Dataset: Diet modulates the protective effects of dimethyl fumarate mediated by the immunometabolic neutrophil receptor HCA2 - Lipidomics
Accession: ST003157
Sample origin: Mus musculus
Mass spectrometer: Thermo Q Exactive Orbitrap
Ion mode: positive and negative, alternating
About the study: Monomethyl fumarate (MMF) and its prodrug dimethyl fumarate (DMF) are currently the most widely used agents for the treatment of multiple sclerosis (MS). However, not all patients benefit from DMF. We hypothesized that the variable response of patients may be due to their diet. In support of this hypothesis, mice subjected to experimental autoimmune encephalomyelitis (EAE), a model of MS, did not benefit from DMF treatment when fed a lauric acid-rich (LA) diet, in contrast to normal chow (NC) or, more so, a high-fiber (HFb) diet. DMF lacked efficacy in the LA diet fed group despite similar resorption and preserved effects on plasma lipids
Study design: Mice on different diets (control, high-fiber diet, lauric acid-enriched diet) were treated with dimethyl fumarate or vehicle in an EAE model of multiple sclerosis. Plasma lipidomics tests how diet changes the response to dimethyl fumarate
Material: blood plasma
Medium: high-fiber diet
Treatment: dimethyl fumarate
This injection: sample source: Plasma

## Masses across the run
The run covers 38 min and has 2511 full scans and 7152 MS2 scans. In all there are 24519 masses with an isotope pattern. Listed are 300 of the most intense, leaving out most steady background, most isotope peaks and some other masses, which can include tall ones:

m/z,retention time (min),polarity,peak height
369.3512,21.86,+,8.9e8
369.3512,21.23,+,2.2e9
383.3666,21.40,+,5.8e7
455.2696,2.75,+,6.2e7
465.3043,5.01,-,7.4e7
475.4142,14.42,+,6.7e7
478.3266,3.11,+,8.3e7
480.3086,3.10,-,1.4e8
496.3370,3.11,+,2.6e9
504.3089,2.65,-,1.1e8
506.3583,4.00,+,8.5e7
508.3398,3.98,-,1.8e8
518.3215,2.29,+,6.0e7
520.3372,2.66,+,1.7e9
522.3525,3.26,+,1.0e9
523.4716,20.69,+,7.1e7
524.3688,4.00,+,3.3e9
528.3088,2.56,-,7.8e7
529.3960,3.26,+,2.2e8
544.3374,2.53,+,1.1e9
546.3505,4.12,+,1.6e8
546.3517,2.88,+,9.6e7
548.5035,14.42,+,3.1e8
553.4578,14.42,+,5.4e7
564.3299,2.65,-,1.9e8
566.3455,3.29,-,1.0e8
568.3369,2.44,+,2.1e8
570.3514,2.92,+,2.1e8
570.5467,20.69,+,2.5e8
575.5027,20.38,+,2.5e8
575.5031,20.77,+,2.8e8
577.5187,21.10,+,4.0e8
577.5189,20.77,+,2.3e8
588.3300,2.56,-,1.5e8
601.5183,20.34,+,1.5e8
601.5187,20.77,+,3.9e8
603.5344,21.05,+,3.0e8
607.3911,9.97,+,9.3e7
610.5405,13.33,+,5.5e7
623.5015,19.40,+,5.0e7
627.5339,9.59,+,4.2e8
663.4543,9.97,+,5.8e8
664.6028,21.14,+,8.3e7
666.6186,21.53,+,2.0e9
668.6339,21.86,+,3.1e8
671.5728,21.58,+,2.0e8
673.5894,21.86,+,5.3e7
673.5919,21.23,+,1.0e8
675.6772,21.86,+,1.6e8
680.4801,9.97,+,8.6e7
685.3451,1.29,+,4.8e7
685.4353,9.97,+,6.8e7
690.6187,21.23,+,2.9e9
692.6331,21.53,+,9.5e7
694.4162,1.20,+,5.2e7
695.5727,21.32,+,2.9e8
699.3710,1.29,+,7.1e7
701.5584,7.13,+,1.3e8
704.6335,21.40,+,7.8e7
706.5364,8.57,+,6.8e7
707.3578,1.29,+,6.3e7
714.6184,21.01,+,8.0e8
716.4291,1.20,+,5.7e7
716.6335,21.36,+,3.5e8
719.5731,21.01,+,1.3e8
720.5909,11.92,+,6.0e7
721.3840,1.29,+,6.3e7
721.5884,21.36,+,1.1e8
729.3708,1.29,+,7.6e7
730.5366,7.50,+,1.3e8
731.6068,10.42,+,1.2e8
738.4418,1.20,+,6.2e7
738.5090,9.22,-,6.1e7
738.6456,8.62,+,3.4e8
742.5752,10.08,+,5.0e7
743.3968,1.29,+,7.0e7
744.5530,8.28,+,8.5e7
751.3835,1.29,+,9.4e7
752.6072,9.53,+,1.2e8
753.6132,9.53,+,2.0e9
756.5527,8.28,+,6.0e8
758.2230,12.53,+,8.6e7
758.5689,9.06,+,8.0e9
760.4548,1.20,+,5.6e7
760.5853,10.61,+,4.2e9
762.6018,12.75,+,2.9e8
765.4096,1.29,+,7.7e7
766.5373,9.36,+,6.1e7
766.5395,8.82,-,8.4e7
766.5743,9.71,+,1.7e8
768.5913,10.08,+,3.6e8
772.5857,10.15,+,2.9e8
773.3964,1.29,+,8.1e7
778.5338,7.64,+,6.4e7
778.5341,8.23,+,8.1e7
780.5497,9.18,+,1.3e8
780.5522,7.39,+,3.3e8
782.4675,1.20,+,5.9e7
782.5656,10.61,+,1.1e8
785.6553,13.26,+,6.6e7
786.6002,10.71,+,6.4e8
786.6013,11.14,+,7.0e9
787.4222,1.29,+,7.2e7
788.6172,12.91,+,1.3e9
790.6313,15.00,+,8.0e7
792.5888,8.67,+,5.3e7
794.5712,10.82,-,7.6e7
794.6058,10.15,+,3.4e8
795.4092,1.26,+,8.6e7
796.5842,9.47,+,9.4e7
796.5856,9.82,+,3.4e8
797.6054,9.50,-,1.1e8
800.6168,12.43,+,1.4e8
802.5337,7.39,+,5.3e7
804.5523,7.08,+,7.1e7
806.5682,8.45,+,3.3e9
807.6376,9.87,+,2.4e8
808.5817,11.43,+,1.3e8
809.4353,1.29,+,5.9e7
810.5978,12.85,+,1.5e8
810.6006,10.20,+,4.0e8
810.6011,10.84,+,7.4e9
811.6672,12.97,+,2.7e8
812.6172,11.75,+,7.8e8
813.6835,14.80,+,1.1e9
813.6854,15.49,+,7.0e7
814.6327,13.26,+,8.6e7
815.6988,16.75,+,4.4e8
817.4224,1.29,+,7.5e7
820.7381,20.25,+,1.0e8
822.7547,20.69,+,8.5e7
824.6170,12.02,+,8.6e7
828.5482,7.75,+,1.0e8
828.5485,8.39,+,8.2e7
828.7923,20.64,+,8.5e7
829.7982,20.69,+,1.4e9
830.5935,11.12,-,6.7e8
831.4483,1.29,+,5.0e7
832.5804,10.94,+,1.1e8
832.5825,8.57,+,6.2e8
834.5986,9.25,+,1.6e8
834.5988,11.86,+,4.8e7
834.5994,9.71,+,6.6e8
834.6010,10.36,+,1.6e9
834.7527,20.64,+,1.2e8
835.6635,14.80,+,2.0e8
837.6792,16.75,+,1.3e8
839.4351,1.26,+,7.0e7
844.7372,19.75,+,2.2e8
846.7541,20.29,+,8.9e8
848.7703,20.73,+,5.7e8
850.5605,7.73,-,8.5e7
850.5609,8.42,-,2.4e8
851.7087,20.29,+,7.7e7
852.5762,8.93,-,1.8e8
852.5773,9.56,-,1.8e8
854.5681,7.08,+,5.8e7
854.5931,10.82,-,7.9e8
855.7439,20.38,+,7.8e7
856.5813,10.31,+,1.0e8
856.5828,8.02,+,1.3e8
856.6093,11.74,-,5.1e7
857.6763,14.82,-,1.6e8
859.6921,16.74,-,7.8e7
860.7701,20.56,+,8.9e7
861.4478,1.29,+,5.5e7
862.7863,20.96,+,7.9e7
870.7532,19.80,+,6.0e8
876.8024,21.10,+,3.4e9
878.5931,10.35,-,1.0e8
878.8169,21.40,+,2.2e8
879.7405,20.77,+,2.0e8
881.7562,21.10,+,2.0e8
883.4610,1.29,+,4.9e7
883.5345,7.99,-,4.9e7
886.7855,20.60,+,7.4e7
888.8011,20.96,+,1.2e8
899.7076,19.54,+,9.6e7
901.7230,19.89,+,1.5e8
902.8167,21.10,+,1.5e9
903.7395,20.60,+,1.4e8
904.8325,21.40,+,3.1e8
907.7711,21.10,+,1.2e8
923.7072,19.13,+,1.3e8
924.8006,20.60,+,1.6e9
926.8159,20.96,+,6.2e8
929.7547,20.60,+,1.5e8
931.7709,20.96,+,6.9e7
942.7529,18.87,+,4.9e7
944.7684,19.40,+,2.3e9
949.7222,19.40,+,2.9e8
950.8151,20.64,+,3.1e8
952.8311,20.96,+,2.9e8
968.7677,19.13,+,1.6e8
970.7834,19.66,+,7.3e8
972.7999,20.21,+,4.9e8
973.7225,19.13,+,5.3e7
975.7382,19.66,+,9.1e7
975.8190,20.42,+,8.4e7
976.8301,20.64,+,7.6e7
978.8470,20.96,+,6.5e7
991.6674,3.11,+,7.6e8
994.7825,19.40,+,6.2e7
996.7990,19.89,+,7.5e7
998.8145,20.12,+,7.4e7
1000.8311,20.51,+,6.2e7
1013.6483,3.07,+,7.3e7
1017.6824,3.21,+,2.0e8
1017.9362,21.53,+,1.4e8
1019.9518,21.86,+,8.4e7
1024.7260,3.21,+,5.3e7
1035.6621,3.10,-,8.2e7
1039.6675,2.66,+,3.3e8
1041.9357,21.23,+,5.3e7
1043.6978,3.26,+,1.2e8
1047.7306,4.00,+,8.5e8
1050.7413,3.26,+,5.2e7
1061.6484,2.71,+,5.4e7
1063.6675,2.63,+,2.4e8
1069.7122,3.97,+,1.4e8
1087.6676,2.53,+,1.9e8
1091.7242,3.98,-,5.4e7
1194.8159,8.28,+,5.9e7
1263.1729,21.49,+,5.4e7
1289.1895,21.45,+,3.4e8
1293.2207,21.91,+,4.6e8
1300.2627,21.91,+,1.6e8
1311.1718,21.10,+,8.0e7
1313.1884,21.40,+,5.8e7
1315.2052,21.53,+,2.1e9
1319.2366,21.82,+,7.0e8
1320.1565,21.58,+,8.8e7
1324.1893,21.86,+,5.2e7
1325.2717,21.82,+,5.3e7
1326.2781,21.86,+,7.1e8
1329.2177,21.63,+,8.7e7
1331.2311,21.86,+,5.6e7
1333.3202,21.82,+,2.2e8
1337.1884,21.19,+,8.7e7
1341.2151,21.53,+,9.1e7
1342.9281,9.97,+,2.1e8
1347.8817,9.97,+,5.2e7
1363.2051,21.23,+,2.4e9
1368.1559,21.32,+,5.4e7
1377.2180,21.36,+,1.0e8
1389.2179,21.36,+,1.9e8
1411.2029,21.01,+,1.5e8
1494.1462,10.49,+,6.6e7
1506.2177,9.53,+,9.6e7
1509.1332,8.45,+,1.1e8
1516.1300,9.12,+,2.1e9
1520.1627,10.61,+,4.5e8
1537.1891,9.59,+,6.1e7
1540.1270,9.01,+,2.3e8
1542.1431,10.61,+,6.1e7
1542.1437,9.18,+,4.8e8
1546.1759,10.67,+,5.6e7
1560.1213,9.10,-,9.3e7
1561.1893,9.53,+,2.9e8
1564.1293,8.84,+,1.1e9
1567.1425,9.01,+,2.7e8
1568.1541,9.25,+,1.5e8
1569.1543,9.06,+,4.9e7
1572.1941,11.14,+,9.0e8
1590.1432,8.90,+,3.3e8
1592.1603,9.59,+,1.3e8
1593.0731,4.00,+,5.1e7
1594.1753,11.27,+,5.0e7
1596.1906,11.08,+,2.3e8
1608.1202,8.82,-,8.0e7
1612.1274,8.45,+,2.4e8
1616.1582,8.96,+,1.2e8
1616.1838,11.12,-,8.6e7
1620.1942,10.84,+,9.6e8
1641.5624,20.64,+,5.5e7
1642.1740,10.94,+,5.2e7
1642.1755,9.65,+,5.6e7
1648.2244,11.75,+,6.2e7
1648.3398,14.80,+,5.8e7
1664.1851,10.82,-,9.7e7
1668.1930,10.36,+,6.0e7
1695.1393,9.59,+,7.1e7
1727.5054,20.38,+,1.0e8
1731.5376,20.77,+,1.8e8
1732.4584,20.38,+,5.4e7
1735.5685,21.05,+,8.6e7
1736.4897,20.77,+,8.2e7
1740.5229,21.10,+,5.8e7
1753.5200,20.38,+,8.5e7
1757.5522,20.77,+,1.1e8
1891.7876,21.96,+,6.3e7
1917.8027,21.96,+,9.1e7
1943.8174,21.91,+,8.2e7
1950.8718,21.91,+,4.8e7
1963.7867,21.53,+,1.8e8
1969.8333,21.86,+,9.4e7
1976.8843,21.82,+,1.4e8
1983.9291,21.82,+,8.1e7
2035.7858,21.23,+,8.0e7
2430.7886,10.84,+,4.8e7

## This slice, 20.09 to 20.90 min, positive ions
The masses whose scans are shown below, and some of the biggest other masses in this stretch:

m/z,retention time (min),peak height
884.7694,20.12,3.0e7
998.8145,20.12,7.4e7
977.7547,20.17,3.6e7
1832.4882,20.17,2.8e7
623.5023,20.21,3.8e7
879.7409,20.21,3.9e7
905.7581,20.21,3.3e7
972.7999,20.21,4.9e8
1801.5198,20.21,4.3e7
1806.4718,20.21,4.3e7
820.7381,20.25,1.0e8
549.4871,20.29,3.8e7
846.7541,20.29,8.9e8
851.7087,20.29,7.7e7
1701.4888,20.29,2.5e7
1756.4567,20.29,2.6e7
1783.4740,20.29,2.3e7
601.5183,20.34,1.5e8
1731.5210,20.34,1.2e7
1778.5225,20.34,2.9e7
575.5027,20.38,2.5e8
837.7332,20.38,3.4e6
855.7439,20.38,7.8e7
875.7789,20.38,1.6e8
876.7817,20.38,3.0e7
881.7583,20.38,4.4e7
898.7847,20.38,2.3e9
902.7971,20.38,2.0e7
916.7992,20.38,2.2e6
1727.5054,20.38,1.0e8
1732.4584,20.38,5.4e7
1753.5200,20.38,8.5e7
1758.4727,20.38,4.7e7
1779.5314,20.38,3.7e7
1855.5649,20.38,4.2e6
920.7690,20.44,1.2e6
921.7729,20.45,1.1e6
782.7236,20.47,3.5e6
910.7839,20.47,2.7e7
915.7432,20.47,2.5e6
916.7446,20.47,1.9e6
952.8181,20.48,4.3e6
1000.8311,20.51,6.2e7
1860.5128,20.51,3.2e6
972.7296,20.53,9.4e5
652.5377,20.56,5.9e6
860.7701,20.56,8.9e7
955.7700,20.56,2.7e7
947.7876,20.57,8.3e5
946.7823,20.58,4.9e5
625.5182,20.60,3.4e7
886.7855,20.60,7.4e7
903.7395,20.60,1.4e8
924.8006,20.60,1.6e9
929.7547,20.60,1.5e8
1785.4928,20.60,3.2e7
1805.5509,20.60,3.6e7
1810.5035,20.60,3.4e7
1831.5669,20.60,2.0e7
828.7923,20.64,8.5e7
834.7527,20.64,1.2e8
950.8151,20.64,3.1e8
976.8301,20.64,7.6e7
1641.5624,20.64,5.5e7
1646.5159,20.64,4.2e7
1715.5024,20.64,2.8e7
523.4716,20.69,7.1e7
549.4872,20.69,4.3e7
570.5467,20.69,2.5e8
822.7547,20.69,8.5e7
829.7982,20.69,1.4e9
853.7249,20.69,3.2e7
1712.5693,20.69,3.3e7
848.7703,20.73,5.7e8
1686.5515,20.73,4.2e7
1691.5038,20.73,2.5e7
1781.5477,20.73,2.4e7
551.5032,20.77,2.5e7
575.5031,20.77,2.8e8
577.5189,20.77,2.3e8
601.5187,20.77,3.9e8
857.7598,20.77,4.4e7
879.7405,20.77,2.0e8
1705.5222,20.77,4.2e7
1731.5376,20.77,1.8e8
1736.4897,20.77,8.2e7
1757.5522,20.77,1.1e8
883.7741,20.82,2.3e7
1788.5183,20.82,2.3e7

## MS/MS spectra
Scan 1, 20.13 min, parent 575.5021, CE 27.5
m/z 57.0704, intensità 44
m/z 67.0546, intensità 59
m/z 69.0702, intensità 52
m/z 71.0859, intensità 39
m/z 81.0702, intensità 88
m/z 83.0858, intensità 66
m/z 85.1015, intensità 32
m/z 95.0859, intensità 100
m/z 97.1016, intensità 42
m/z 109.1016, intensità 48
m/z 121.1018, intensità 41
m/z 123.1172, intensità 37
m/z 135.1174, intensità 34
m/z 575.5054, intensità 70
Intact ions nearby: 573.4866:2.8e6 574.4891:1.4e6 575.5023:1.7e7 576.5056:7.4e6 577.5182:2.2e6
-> The ion is C37H67O4+. Estimated probability 1.00. Likely class: Glycerolipids.
Peaks:
57.0704: C4H9+
67.0546: C5H7+
69.0702: C5H9+
71.0859: C5H11+
81.0702: C6H9+
83.0858: C6H11+
85.1015: C6H13+
95.0859: C7H11+
97.1016: C7H13+
109.1016: C8H13+
121.1018: C9H13+
123.1172: C9H15+
135.1174: C10H15+
575.5054: C37H67O4+ precursor

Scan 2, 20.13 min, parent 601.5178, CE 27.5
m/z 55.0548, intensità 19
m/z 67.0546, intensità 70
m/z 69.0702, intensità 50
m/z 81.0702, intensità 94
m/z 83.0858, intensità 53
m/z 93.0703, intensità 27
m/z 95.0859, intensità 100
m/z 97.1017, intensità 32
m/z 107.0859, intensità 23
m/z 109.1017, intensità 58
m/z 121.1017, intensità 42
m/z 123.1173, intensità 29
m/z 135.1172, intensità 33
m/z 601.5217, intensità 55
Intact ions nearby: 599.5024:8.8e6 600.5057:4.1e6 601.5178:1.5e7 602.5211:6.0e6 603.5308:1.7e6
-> Likely formula C39H70O5 ([M+H-H2O]+, ion C39H69O4+). Estimated probability 0.90. Likely class: Glycerolipids.
Peaks:
55.0548: C4H7+
67.0546: C5H7+
69.0702: C5H9+
81.0702: C6H9+
83.0858: C6H11+
93.0703: C7H9+
95.0859: C7H11+
97.1017: C7H13+
107.0859: C8H11+
109.1017: C8H13+
121.1017: C9H13+
123.1173: C9H15+
135.1172: C10H15+
601.5217: C39H69O4+ precursor

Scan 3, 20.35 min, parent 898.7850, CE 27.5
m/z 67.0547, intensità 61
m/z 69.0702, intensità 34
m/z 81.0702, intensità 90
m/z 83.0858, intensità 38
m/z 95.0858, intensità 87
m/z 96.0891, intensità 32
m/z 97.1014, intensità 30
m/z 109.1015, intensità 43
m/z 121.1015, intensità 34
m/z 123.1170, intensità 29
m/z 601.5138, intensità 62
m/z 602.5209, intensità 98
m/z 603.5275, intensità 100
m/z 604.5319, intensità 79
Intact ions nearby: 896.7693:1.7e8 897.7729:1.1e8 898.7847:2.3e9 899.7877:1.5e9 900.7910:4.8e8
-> The ion is C57H104NO6+. Estimated probability 0.97. Likely class: Glycerolipids.
Peaks:
67.0547: C5H7+
69.0702: C5H9+
81.0702: C6H9+
83.0858: C6H11+
95.0858: C7H11+
97.1014: C7H13+
109.1015: C8H13+
121.1015: C9H13+
123.1170: C9H15+
602.5209: C38H68NO4+
604.5319: C38H70NO4+

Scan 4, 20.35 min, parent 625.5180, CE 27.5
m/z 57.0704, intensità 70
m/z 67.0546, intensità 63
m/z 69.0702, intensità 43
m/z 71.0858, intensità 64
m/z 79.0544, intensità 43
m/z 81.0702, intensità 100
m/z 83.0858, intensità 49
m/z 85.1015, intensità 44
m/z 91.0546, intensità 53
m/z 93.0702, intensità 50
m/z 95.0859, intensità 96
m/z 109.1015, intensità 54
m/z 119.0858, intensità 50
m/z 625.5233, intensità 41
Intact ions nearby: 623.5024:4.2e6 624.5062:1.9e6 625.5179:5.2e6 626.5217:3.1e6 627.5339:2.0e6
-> Likely formula C41H70O5 ([M+H-H2O]+, ion C41H69O4+). Estimated probability 0.90. Likely class: Glycerolipids.
Peaks:
57.0704: C4H9+
67.0546: C5H7+
69.0702: C5H9+
71.0858: C5H11+
79.0544: C6H7+
81.0702: C6H9+
83.0858: C6H11+
85.1015: C6H13+
91.0546: C7H7+
93.0702: C7H9+
95.0859: C7H11+
109.1015: C8H13+
119.0858: C9H11+
625.5233: C41H69O4+ precursor

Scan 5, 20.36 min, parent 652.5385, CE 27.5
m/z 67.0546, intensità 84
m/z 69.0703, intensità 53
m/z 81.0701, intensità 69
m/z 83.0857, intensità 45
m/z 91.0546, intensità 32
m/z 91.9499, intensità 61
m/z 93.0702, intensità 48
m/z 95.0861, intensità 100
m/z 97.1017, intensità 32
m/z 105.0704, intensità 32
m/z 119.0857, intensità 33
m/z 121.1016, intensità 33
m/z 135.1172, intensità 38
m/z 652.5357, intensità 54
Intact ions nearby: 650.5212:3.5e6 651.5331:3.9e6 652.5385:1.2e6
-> Best ion formula, uncertain: C43H71O4+.

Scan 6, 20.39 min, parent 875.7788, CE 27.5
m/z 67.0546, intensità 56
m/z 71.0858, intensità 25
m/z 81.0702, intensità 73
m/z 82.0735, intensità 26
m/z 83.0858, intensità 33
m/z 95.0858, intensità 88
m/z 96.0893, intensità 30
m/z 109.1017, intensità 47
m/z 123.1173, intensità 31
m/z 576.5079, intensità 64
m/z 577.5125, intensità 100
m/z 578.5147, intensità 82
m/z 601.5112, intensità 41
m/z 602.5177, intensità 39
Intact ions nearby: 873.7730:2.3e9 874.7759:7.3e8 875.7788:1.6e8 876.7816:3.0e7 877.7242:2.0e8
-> Best ion formula, uncertain: C54H103N2O6+. Another ion of the same compound would help confirm this. Estimated probability 0.68.
Peaks:
67.0546: C5H7+
71.0858: C5H11+
81.0702: C6H9+
83.0858: C6H11+
95.0858: C7H11+
109.1017: C8H13+
123.1173: C9H15+
577.5125: C32H69N2O6+
578.5147: C36H68NO4+
602.5177: C38H68NO4+

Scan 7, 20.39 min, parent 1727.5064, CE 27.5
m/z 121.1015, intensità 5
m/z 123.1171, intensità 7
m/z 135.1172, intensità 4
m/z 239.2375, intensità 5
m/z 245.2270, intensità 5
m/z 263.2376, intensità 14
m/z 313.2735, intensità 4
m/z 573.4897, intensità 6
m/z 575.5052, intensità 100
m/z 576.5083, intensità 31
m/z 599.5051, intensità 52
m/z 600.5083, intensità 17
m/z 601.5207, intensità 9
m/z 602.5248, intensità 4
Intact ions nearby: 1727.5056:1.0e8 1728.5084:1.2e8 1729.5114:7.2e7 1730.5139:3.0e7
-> The ion is C110H200NO12+. Another ion of the same compound would help confirm this. Some main peaks are unassigned, so the spectrum may be mixed.

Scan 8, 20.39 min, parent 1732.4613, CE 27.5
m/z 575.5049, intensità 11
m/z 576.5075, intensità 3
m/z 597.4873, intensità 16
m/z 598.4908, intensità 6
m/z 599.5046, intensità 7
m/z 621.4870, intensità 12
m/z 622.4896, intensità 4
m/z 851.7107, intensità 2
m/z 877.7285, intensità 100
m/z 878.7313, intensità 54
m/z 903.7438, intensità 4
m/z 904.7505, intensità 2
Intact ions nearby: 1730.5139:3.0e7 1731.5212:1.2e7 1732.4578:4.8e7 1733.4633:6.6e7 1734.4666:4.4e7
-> Best ion formula, uncertain: C110H196NaO12+. Another ion of the same compound would help confirm this. Some main peaks are unassigned, so the spectrum may be mixed.

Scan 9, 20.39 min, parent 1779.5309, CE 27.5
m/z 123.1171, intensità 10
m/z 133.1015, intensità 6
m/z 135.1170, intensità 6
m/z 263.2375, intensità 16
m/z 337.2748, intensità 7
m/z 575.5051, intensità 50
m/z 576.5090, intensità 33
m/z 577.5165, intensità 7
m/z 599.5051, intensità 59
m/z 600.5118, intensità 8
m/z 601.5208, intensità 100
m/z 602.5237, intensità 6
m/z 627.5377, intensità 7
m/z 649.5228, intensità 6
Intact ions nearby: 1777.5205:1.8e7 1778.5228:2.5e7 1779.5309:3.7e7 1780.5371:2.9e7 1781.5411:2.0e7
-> The ion is C114H204NO12+. Another ion of the same compound would help confirm this. Some main peaks are unassigned, so the spectrum may be mixed.

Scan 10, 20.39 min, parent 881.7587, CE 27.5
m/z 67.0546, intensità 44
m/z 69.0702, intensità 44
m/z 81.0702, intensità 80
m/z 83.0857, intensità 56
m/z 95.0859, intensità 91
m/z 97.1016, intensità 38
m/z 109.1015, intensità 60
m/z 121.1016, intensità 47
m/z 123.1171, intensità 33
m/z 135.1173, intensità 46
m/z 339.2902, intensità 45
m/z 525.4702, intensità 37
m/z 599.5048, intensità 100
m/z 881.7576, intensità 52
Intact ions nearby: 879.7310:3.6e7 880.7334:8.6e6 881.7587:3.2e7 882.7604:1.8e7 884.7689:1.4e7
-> Best ion formula, uncertain: C57H101O6+. Another ion of the same compound would help confirm this. Estimated probability 0.74.
Peaks:
67.0546: C5H7+
69.0702: C5H9+
81.0702: C6H9+
83.0857: C6H11+
95.0859: C7H11+
97.1016: C7H13+
109.1015: C8H13+
121.1016: C9H13+
123.1171: C9H15+
135.1173: C10H15+
339.2902: C21H39O3+
525.4702: C36H61O2+
599.5048: C39H67O4+
881.7576: C57H101O6+ precursor

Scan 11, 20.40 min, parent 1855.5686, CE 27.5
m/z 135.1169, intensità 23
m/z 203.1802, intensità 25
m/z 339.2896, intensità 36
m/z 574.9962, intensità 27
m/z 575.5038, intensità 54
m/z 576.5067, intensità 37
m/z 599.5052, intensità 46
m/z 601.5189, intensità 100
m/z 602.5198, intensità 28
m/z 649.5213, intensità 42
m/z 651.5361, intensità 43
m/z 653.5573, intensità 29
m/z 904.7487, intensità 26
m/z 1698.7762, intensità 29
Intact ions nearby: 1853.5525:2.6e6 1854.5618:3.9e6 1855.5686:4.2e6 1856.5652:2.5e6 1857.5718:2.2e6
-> The ion is C120H208NO12+. Another ion of the same compound would help confirm this. Some main peaks are unassigned, so the spectrum may be mixed.

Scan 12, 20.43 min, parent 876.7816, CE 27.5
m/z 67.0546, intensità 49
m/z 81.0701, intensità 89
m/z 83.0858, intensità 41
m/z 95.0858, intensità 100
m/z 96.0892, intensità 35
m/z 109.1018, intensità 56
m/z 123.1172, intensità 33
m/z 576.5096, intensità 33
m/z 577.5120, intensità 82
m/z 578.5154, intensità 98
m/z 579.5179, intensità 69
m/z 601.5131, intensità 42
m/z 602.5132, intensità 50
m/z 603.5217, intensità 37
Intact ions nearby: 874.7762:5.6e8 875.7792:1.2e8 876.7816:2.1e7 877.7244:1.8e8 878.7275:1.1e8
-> Fragments with one fitting formula: 123.1172 C9H15+, 109.1018 C8H13+, 95.0858 C7H11+, 83.0858 C6H11+, 81.0701 C6H9+, 67.0546 C5H7+.

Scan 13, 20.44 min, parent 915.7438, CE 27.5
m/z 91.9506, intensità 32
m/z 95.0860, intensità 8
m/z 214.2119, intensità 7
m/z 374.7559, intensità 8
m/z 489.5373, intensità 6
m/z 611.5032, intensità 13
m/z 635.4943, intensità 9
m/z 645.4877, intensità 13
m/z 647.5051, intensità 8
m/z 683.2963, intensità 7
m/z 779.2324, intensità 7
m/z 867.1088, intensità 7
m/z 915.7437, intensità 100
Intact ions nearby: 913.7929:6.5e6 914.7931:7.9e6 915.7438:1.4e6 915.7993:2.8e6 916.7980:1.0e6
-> The ion is C58H100NaO6+. Another ion of the same compound would help confirm this. The spectrum may be mixed.

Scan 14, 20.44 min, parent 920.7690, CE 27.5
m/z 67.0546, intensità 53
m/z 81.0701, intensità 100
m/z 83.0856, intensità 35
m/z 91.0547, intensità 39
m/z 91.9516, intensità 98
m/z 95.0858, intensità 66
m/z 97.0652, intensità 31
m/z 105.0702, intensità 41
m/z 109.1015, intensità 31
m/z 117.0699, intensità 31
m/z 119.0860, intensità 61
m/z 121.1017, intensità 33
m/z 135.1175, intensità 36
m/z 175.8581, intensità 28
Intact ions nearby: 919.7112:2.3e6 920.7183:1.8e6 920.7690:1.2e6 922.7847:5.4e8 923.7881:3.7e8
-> Best ion formula, uncertain: C59H102NO6+. The spectrum may be mixed.
Peaks:
67.0546: C5H7+
81.0701: C6H9+
83.0856: C6H11+
91.0547: C7H7+
95.0858: C7H11+
97.0652: C6H9O+
105.0702: C8H9+
109.1015: C8H13+
117.0699: C9H9+
119.0860: C9H11+
121.1017: C9H13+
135.1175: C10H15+

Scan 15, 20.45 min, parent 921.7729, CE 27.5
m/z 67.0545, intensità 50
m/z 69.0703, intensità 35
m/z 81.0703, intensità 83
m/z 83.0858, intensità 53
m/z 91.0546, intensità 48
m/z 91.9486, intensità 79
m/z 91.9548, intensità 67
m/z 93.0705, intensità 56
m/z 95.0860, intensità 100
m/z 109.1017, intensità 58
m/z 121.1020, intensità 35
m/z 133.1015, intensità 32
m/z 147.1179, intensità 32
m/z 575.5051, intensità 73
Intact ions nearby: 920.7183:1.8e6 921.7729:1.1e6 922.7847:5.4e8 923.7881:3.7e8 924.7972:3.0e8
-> Best ion formula, uncertain: C59H102NO6+.

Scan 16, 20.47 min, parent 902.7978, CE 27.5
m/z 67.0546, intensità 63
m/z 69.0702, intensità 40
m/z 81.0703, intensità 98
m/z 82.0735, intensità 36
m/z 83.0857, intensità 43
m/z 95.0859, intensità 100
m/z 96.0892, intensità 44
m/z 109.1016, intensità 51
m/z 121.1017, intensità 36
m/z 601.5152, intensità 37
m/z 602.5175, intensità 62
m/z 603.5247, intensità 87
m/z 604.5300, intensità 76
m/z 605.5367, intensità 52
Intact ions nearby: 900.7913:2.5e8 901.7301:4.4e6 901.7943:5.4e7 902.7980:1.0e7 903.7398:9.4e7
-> Fragments with one fitting formula: 121.1017 C9H13+, 109.1016 C8H13+, 95.0859 C7H11+, 83.0857 C6H11+, 81.0703 C6H9+, 69.0702 C5H9+, 67.0546 C5H7+.

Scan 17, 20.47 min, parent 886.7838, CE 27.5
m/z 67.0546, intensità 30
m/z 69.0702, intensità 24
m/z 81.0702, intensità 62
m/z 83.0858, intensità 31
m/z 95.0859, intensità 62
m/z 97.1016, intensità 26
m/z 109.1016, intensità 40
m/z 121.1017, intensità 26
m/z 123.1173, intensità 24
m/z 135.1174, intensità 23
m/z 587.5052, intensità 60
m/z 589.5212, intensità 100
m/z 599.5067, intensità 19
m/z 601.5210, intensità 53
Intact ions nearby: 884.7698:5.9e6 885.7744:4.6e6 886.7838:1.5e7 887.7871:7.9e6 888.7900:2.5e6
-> [M+NH4]+ of TG 53:4, C56H100O6 (rule-based lipid annotation).
Peaks:
67.0546: C5H7+
69.0702: C5H9+
81.0702: C6H9+
83.0858: C6H11+
95.0859: C7H11+
97.1016: C7H13+
109.1016: C8H13+
121.1017: C9H13+
123.1173: C9H15+
135.1174: C10H15+
587.5052: C38H67O4+
589.5212: C38H69O4+
599.5067: C39H67O4+
601.5210: C39H69O4+

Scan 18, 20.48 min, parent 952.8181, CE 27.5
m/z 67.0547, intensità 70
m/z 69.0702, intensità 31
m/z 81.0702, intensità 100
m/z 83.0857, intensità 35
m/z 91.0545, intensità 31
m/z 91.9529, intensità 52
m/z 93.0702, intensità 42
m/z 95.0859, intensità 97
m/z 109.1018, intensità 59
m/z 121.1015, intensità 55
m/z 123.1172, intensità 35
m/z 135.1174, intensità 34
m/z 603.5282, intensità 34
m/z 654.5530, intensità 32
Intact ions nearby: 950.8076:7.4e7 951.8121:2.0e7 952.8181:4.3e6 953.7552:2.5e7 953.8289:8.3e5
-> Best ion formula, uncertain: C61H108NO6+. What was isolated is the M+2 isotope of that ion. Estimated probability 0.80.

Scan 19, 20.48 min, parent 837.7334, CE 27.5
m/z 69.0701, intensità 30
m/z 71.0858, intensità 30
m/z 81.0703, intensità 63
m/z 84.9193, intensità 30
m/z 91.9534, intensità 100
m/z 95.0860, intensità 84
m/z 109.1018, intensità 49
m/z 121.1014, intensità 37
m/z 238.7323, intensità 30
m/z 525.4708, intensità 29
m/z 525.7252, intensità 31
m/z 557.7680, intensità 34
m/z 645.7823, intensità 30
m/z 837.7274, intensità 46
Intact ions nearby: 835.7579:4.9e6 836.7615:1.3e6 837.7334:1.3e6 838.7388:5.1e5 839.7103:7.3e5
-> Best ion formula, uncertain: C55H97O5+. Another ion of the same compound would help confirm this.

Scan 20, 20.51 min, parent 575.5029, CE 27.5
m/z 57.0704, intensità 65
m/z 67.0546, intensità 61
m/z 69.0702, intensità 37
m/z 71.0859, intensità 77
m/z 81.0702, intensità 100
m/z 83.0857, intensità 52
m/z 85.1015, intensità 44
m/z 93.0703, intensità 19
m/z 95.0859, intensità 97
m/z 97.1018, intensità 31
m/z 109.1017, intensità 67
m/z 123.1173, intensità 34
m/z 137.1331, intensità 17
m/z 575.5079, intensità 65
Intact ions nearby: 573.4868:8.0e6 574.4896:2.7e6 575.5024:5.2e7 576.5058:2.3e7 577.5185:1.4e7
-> The ion is C37H67O4+. Estimated probability 1.00. Likely class: Glycerolipids.
Peaks:
57.0704: C4H9+
67.0546: C5H7+
69.0702: C5H9+
71.0859: C5H11+
81.0702: C6H9+
83.0857: C6H11+
85.1015: C6H13+
93.0703: C7H9+
95.0859: C7H11+
97.1018: C7H13+
109.1017: C8H13+
123.1173: C9H15+
137.1331: C10H17+
575.5079: C37H67O4+ precursor

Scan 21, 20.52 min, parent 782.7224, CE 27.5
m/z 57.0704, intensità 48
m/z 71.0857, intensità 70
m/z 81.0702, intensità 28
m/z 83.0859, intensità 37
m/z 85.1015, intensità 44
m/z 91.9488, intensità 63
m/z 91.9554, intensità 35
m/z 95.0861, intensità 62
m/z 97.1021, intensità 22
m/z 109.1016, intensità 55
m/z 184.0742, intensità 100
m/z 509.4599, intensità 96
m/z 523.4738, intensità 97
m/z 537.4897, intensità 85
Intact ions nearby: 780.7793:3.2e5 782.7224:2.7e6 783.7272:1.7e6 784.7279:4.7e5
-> Lipid: TG 45:0 (C48H92O6, [M+NH4]+).
Peaks:
57.0704: C4H9+
71.0857: C5H11+
81.0702: C6H9+
83.0859: C6H11+
85.1015: C6H13+
95.0861: C7H11+
97.1021: C7H13+
109.1016: C8H13+
509.4599: C32H61O4+
523.4738: C33H63O4+
537.4897: C34H65O4+

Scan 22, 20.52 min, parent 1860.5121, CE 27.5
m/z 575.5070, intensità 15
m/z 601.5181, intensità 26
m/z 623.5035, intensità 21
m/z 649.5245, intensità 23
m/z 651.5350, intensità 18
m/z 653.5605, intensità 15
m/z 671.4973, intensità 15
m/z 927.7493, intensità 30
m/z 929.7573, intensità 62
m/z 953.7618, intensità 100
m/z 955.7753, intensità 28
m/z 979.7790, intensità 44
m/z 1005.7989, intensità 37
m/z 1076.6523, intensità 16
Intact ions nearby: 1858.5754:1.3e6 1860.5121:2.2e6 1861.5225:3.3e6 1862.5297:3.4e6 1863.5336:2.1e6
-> Best ion formula, uncertain: C120H204NaO12+. Another ion of the same compound would help confirm this. Some main peaks are unassigned, so the spectrum may be mixed.

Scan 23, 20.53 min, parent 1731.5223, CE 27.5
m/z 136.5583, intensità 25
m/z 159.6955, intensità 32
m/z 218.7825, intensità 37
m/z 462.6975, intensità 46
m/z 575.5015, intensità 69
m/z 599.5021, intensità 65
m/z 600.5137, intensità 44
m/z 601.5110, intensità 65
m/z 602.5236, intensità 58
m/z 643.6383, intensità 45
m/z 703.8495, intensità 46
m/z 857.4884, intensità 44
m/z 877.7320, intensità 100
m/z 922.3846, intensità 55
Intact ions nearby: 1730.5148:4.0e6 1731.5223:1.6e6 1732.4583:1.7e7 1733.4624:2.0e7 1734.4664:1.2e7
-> Best ion formula, uncertain: C110H204NO12+. Another ion of the same compound would help confirm this. Some main peaks are unassigned, so the spectrum may be mixed.

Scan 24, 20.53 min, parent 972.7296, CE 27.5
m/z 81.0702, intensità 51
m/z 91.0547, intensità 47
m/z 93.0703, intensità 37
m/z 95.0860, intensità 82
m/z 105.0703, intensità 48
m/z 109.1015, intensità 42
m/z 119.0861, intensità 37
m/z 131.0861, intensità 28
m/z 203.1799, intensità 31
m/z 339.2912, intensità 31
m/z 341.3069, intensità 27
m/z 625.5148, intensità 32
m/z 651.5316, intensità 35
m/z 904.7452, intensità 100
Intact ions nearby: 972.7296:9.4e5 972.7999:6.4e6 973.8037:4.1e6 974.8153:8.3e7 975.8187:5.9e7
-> Fragments with one fitting formula: 131.0861 C10H11+, 119.0861 C9H11+, 109.1015 C8H13+, 105.0703 C8H9+, 95.0860 C7H11+, 93.0703 C7H9+, 91.0547 C7H7+, 81.0702 C6H9+. The spectrum may be mixed.

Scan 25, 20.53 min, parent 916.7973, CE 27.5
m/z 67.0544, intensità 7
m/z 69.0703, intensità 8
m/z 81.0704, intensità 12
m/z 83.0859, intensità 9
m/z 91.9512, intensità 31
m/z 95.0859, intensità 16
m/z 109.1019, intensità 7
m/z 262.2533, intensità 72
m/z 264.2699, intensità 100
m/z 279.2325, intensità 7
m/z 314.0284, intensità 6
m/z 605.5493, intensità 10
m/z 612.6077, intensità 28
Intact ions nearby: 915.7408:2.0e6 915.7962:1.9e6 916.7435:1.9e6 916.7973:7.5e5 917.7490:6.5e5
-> Best ion formula, uncertain: C57H106NO7+. The call may need more than this one scan. Estimated probability 0.65. The spectrum may be mixed.
Peaks:
67.0544: C5H7+
69.0703: C5H9+
81.0704: C6H9+
83.0859: C6H11+
95.0859: C7H11+
109.1019: C8H13+
262.2533: C18H32N+
264.2699: C18H34N+
279.2325: C18H31O2+
605.5493: C39H73O4+
612.6077: C42H78NO+

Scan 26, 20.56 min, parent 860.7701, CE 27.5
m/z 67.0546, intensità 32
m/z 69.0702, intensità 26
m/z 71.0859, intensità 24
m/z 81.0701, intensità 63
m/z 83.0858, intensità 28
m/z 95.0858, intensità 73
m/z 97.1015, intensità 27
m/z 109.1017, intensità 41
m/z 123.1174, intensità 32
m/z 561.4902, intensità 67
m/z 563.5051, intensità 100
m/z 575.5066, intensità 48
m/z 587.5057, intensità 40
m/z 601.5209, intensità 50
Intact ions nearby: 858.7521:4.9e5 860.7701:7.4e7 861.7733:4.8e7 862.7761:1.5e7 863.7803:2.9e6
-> Level 3: TG 51:3 | C54H98O6 | [M+NH4]+. Sum composition; the individual chains are not resolved.
Peaks:
67.0546: C5H7+
69.0702: C5H9+
71.0859: C5H11+
81.0701: C6H9+
83.0858: C6H11+
95.0858: C7H11+
97.1015: C7H13+
109.1017: C8H13+
123.1174: C9H15+
561.4902: C36H65O4+
563.5051: C36H67O4+
575.5066: C37H67O4+
587.5057: C38H67O4+
601.5209: C39H69O4+

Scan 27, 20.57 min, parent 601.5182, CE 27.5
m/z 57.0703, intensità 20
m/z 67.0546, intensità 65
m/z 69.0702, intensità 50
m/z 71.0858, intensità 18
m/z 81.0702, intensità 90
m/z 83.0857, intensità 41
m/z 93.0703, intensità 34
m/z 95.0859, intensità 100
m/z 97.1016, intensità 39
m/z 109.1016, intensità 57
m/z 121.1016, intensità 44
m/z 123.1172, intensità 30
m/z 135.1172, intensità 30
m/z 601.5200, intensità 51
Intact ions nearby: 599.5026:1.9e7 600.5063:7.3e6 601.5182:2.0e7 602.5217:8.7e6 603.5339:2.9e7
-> Likely formula C39H70O5 ([M+H-H2O]+, ion C39H69O4+). Estimated probability 0.90. Likely class: Glycerolipids.
Peaks:
57.0703: C4H9+
67.0546: C5H7+
69.0702: C5H9+
71.0858: C5H11+
81.0702: C6H9+
83.0857: C6H11+
93.0703: C7H9+
95.0859: C7H11+
97.1016: C7H13+
109.1016: C8H13+
121.1016: C9H13+
123.1172: C9H15+
135.1172: C10H15+
601.5200: C39H69O4+ precursor

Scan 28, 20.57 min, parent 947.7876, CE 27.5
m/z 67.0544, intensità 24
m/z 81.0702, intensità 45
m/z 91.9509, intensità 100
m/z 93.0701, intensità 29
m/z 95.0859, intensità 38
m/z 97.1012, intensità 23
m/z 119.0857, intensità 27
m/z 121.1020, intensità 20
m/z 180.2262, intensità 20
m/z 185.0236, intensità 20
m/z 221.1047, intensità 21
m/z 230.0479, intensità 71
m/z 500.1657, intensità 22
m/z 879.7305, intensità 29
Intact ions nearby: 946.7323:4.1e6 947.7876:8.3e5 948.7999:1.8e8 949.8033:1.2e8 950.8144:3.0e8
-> Best ion formula, uncertain: C61H104NO6+. Estimated probability 0.75. Likely class: Glycerolipids. What was isolated is the M+1 isotope of that ion. The spectrum may be mixed.

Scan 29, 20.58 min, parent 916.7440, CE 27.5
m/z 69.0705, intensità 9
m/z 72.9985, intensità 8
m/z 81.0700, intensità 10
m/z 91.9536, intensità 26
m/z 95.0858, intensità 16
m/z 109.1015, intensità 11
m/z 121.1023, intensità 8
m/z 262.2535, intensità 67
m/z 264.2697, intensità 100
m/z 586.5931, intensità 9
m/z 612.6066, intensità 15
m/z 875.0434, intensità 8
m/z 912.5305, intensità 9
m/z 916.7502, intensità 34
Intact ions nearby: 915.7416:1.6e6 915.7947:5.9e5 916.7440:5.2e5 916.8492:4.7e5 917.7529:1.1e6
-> Fragments with one fitting formula: 121.1023 C9H13+, 109.1015 C8H13+, 95.0858 C7H11+, 81.0700 C6H9+, 69.0705 C5H9+. The spectrum may be mixed.

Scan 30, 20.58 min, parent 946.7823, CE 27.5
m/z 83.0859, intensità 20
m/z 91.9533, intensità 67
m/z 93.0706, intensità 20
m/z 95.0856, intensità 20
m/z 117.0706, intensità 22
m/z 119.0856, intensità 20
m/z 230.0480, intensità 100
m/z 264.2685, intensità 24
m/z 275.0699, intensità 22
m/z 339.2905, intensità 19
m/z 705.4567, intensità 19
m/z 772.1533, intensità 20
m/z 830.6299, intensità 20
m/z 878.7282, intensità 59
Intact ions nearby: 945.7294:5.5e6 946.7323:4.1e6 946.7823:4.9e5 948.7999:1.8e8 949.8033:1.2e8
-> Precursor loses C5H8 to 878.7282. Fragments with one fitting formula: 119.0856 C9H11+, 117.0706 C9H9+, 95.0856 C7H11+, 93.0706 C7H9+, 83.0859 C6H11+. The spectrum may be mixed.

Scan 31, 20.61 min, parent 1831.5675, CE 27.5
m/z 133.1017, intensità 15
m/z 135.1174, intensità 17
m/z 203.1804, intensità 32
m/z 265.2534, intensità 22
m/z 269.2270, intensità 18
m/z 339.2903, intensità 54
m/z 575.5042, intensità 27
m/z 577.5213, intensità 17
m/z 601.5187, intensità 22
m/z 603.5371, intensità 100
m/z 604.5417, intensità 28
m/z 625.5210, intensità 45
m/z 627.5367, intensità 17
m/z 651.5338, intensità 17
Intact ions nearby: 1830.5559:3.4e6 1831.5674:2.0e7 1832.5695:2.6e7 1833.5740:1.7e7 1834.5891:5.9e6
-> The ion is C118H208NO12+. Another ion of the same compound would help confirm this. Some main peaks are unassigned, so the spectrum may be mixed.

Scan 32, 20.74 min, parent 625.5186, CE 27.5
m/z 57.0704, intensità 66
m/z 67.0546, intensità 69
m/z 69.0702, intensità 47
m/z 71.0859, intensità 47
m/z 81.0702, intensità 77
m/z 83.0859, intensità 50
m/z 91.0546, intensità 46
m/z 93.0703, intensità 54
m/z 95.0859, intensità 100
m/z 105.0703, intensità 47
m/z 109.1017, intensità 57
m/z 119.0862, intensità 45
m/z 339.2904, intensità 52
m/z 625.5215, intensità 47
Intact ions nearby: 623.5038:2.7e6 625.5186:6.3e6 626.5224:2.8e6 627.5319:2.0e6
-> Likely formula C41H70O5 ([M+H-H2O]+, ion C41H69O4+). Estimated probability 0.91. Likely class: Glycerolipids.
Peaks:
57.0704: C4H9+
67.0546: C5H7+
69.0702: C5H9+
71.0859: C5H11+
81.0702: C6H9+
83.0859: C6H11+
91.0546: C7H7+
93.0703: C7H9+
95.0859: C7H11+
105.0703: C8H9+
109.1017: C8H13+
119.0862: C9H11+
339.2904: C21H39O3+
625.5215: C41H69O4+ precursor

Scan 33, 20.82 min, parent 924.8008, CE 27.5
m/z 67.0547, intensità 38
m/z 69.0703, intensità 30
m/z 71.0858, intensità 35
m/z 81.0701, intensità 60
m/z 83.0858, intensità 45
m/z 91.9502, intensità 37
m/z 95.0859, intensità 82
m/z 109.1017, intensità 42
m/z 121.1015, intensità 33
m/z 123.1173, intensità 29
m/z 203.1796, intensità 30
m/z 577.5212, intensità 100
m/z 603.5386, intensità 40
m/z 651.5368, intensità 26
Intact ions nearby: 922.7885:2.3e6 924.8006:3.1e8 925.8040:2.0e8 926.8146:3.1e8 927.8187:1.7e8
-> triacylglycerol; TG 56:6; C59H102O6; [M+NH4]+.
Peaks:
67.0547: C5H7+
69.0703: C5H9+
71.0858: C5H11+
81.0701: C6H9+
83.0858: C6H11+
95.0859: C7H11+
109.1017: C8H13+
121.1015: C9H13+
123.1173: C9H15+
203.1796: C15H23+
577.5212: C37H69O4+
603.5386: C39H71O4+
651.5368: C43H71O4+

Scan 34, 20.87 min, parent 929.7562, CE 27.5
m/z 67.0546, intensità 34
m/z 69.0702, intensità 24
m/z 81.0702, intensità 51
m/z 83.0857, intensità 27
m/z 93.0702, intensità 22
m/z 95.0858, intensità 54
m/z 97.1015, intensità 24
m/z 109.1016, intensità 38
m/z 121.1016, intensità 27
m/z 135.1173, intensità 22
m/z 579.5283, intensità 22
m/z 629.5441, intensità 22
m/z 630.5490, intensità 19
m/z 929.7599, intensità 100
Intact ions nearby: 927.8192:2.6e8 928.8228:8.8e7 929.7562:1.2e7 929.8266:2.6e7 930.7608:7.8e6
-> Elutes with scan 33, and together they fit one molecule, C59H102O6, as [M+NH4]+ there and [M+Na]+ here. The ion is then C59H102NaO6+.
Peaks:
67.0546: C5H7+
69.0702: C5H9+
81.0702: C6H9+
83.0857: C6H11+
93.0702: C7H9+
95.0858: C7H11+
97.1015: C7H13+
109.1016: C8H13+
121.1016: C9H13+
135.1173: C10H15+
929.7599: C59H102NaO6+ precursor

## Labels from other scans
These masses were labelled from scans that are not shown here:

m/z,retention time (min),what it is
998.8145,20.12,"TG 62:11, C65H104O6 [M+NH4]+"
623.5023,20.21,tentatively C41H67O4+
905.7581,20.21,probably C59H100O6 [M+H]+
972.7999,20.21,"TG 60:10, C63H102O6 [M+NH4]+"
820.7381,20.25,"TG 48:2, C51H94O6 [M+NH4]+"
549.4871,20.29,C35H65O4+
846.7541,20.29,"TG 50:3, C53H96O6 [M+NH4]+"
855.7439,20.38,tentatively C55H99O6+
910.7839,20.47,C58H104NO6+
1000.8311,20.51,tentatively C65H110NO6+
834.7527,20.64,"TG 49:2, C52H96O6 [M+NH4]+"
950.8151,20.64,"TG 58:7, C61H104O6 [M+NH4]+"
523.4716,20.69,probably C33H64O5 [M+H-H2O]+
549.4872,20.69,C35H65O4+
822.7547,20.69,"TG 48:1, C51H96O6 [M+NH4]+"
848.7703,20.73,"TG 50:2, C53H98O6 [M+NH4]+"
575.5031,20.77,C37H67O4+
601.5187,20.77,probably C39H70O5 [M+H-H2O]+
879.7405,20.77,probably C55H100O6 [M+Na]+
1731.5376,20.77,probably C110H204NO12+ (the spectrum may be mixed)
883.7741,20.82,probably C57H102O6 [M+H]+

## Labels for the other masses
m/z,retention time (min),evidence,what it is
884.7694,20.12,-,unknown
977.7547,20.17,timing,probably [M+Na]+ of the molecule that gives 972.7999 (TG 60:10)
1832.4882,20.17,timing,probably [2M+Na]+ of the molecule that gives 905.7581 (C59H100O6)
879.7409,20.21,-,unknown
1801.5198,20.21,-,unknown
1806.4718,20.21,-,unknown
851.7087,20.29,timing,probably [M+Na]+ of the molecule that gives 846.7541 (TG 50:3)
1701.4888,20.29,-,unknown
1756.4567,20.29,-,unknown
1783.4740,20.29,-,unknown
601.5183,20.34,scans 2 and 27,probably C39H70O5 [M+H-H2O]+
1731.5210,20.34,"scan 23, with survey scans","probably an isotope peak of 1727.5054, and not the ion that its scan alone suggests"
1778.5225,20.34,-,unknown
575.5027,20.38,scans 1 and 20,C37H67O4+
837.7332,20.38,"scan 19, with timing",probably [M+H-H2O]+ of the molecule that gives 855.7439 (tentatively C55H98O6)
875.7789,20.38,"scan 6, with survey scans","probably an isotope peak of 872.7704, and not the ion that its scan alone suggests"
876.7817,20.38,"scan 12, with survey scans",probably an isotope peak of 872.7704
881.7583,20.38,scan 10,tentatively C57H101O6+
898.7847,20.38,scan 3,C57H104NO6+
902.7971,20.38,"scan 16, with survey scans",probably an isotope peak of 898.7847
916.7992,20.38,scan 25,tentatively C57H106NO7+ (the spectrum may be mixed)
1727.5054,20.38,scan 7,probably C110H200NO12+ (the spectrum may be mixed)
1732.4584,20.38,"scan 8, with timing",probably [2M+Na]+ of the molecule that gives 855.7439 (tentatively C55H98O6)
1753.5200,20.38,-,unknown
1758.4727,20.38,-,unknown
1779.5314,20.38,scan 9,probably C114H204NO12+ (the spectrum may be mixed)
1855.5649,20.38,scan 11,probably C120H208NO12+ (the spectrum may be mixed)
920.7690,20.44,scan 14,tentatively C59H102NO6+ (the spectrum may be mixed)
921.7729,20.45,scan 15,perhaps an isotope peak of C59H102NO6+
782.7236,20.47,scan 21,"TG 45:0, C48H92O6 [M+NH4]+"
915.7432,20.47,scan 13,probably C58H100NaO6+ (the spectrum may be mixed)
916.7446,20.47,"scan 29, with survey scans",probably an isotope peak of 915.7432
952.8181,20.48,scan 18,perhaps an isotope peak of C61H108NO6+
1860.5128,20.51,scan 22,tentatively C120H204NaO12+ (the spectrum may be mixed)
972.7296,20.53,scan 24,unknown
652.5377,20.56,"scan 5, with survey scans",probably an isotope peak of 651.5341
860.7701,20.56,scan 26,"TG 51:3, C54H98O6 [M+NH4]+"
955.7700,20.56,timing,probably [M+Na]+ of the molecule that gives 950.8151 (TG 58:7)
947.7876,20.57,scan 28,perhaps an isotope peak of C61H104NO6+
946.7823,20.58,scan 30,unknown
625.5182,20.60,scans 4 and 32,probably C41H70O5 [M+H-H2O]+
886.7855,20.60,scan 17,"TG 53:4, C56H100O6 [M+NH4]+"
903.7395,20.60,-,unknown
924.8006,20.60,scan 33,"TG 56:6, C59H102O6 [M+NH4]+"
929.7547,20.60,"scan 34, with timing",probably [M+Na]+ of the molecule that gives 924.8006 (TG 56:6)
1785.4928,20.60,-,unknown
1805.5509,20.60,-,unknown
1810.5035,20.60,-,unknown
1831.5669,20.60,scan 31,probably C118H208NO12+ (the spectrum may be mixed)
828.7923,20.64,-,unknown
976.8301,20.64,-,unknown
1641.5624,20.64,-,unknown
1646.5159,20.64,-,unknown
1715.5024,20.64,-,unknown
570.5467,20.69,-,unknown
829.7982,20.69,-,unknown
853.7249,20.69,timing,probably [M+Na]+ of the molecule that gives 848.7703 (TG 50:2)
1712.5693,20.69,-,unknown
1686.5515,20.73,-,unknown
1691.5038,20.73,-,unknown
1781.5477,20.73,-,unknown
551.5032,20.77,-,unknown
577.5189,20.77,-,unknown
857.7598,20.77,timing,probably [M+H]+ of the molecule that gives 879.7405 (C55H100O6)
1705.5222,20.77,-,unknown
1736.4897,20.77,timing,probably [2M+Na]+ of the molecule that gives 879.7405 (C55H100O6)
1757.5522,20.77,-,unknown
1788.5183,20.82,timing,probably [2M+Na]+ of the molecule that gives 883.7741 (C57H102O6)

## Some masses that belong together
- At 20.21 min, 2 masses probably come from one molecule, TG 60:10 (C63H102O6): 972.7999 [M+NH4]+ and 977.7547 [M+Na]+.
- At 20.21 min, 2 masses probably come from one molecule, C59H100O6: 905.7581 [M+H]+ and 1832.4882 [2M+Na]+.
- At 20.29 min, 2 masses probably come from one molecule, TG 50:3 (C53H96O6): 846.7541 [M+NH4]+ and 851.7087 [M+Na]+.
- At 20.38 min, 3 masses probably come from one molecule, C55H98O6: 855.7439 [M+H]+, 837.7332 [M+H-H2O]+ and 1732.4584 [2M+Na]+.
- At 20.60 min, 2 masses probably come from one molecule, TG 56:6 (C59H102O6): 924.8006 [M+NH4]+ and 929.7547 [M+Na]+.
- At 20.64 min, 2 masses probably come from one molecule, TG 58:7 (C61H104O6): 950.8151 [M+NH4]+ and 955.7700 [M+Na]+.
- At 20.73 min, 2 masses probably come from one molecule, TG 50:2 (C53H98O6): 848.7703 [M+NH4]+ and 853.7249 [M+Na]+.
- At 20.77 min, 3 masses probably come from one molecule, C55H100O6: 879.7405 [M+Na]+, 857.7598 [M+H]+ and 1736.4897 [2M+Na]+.
- At 20.82 min, 2 masses probably come from one molecule, C57H102O6: 883.7741 [M+H]+ and 1788.5183 [2M+Na]+.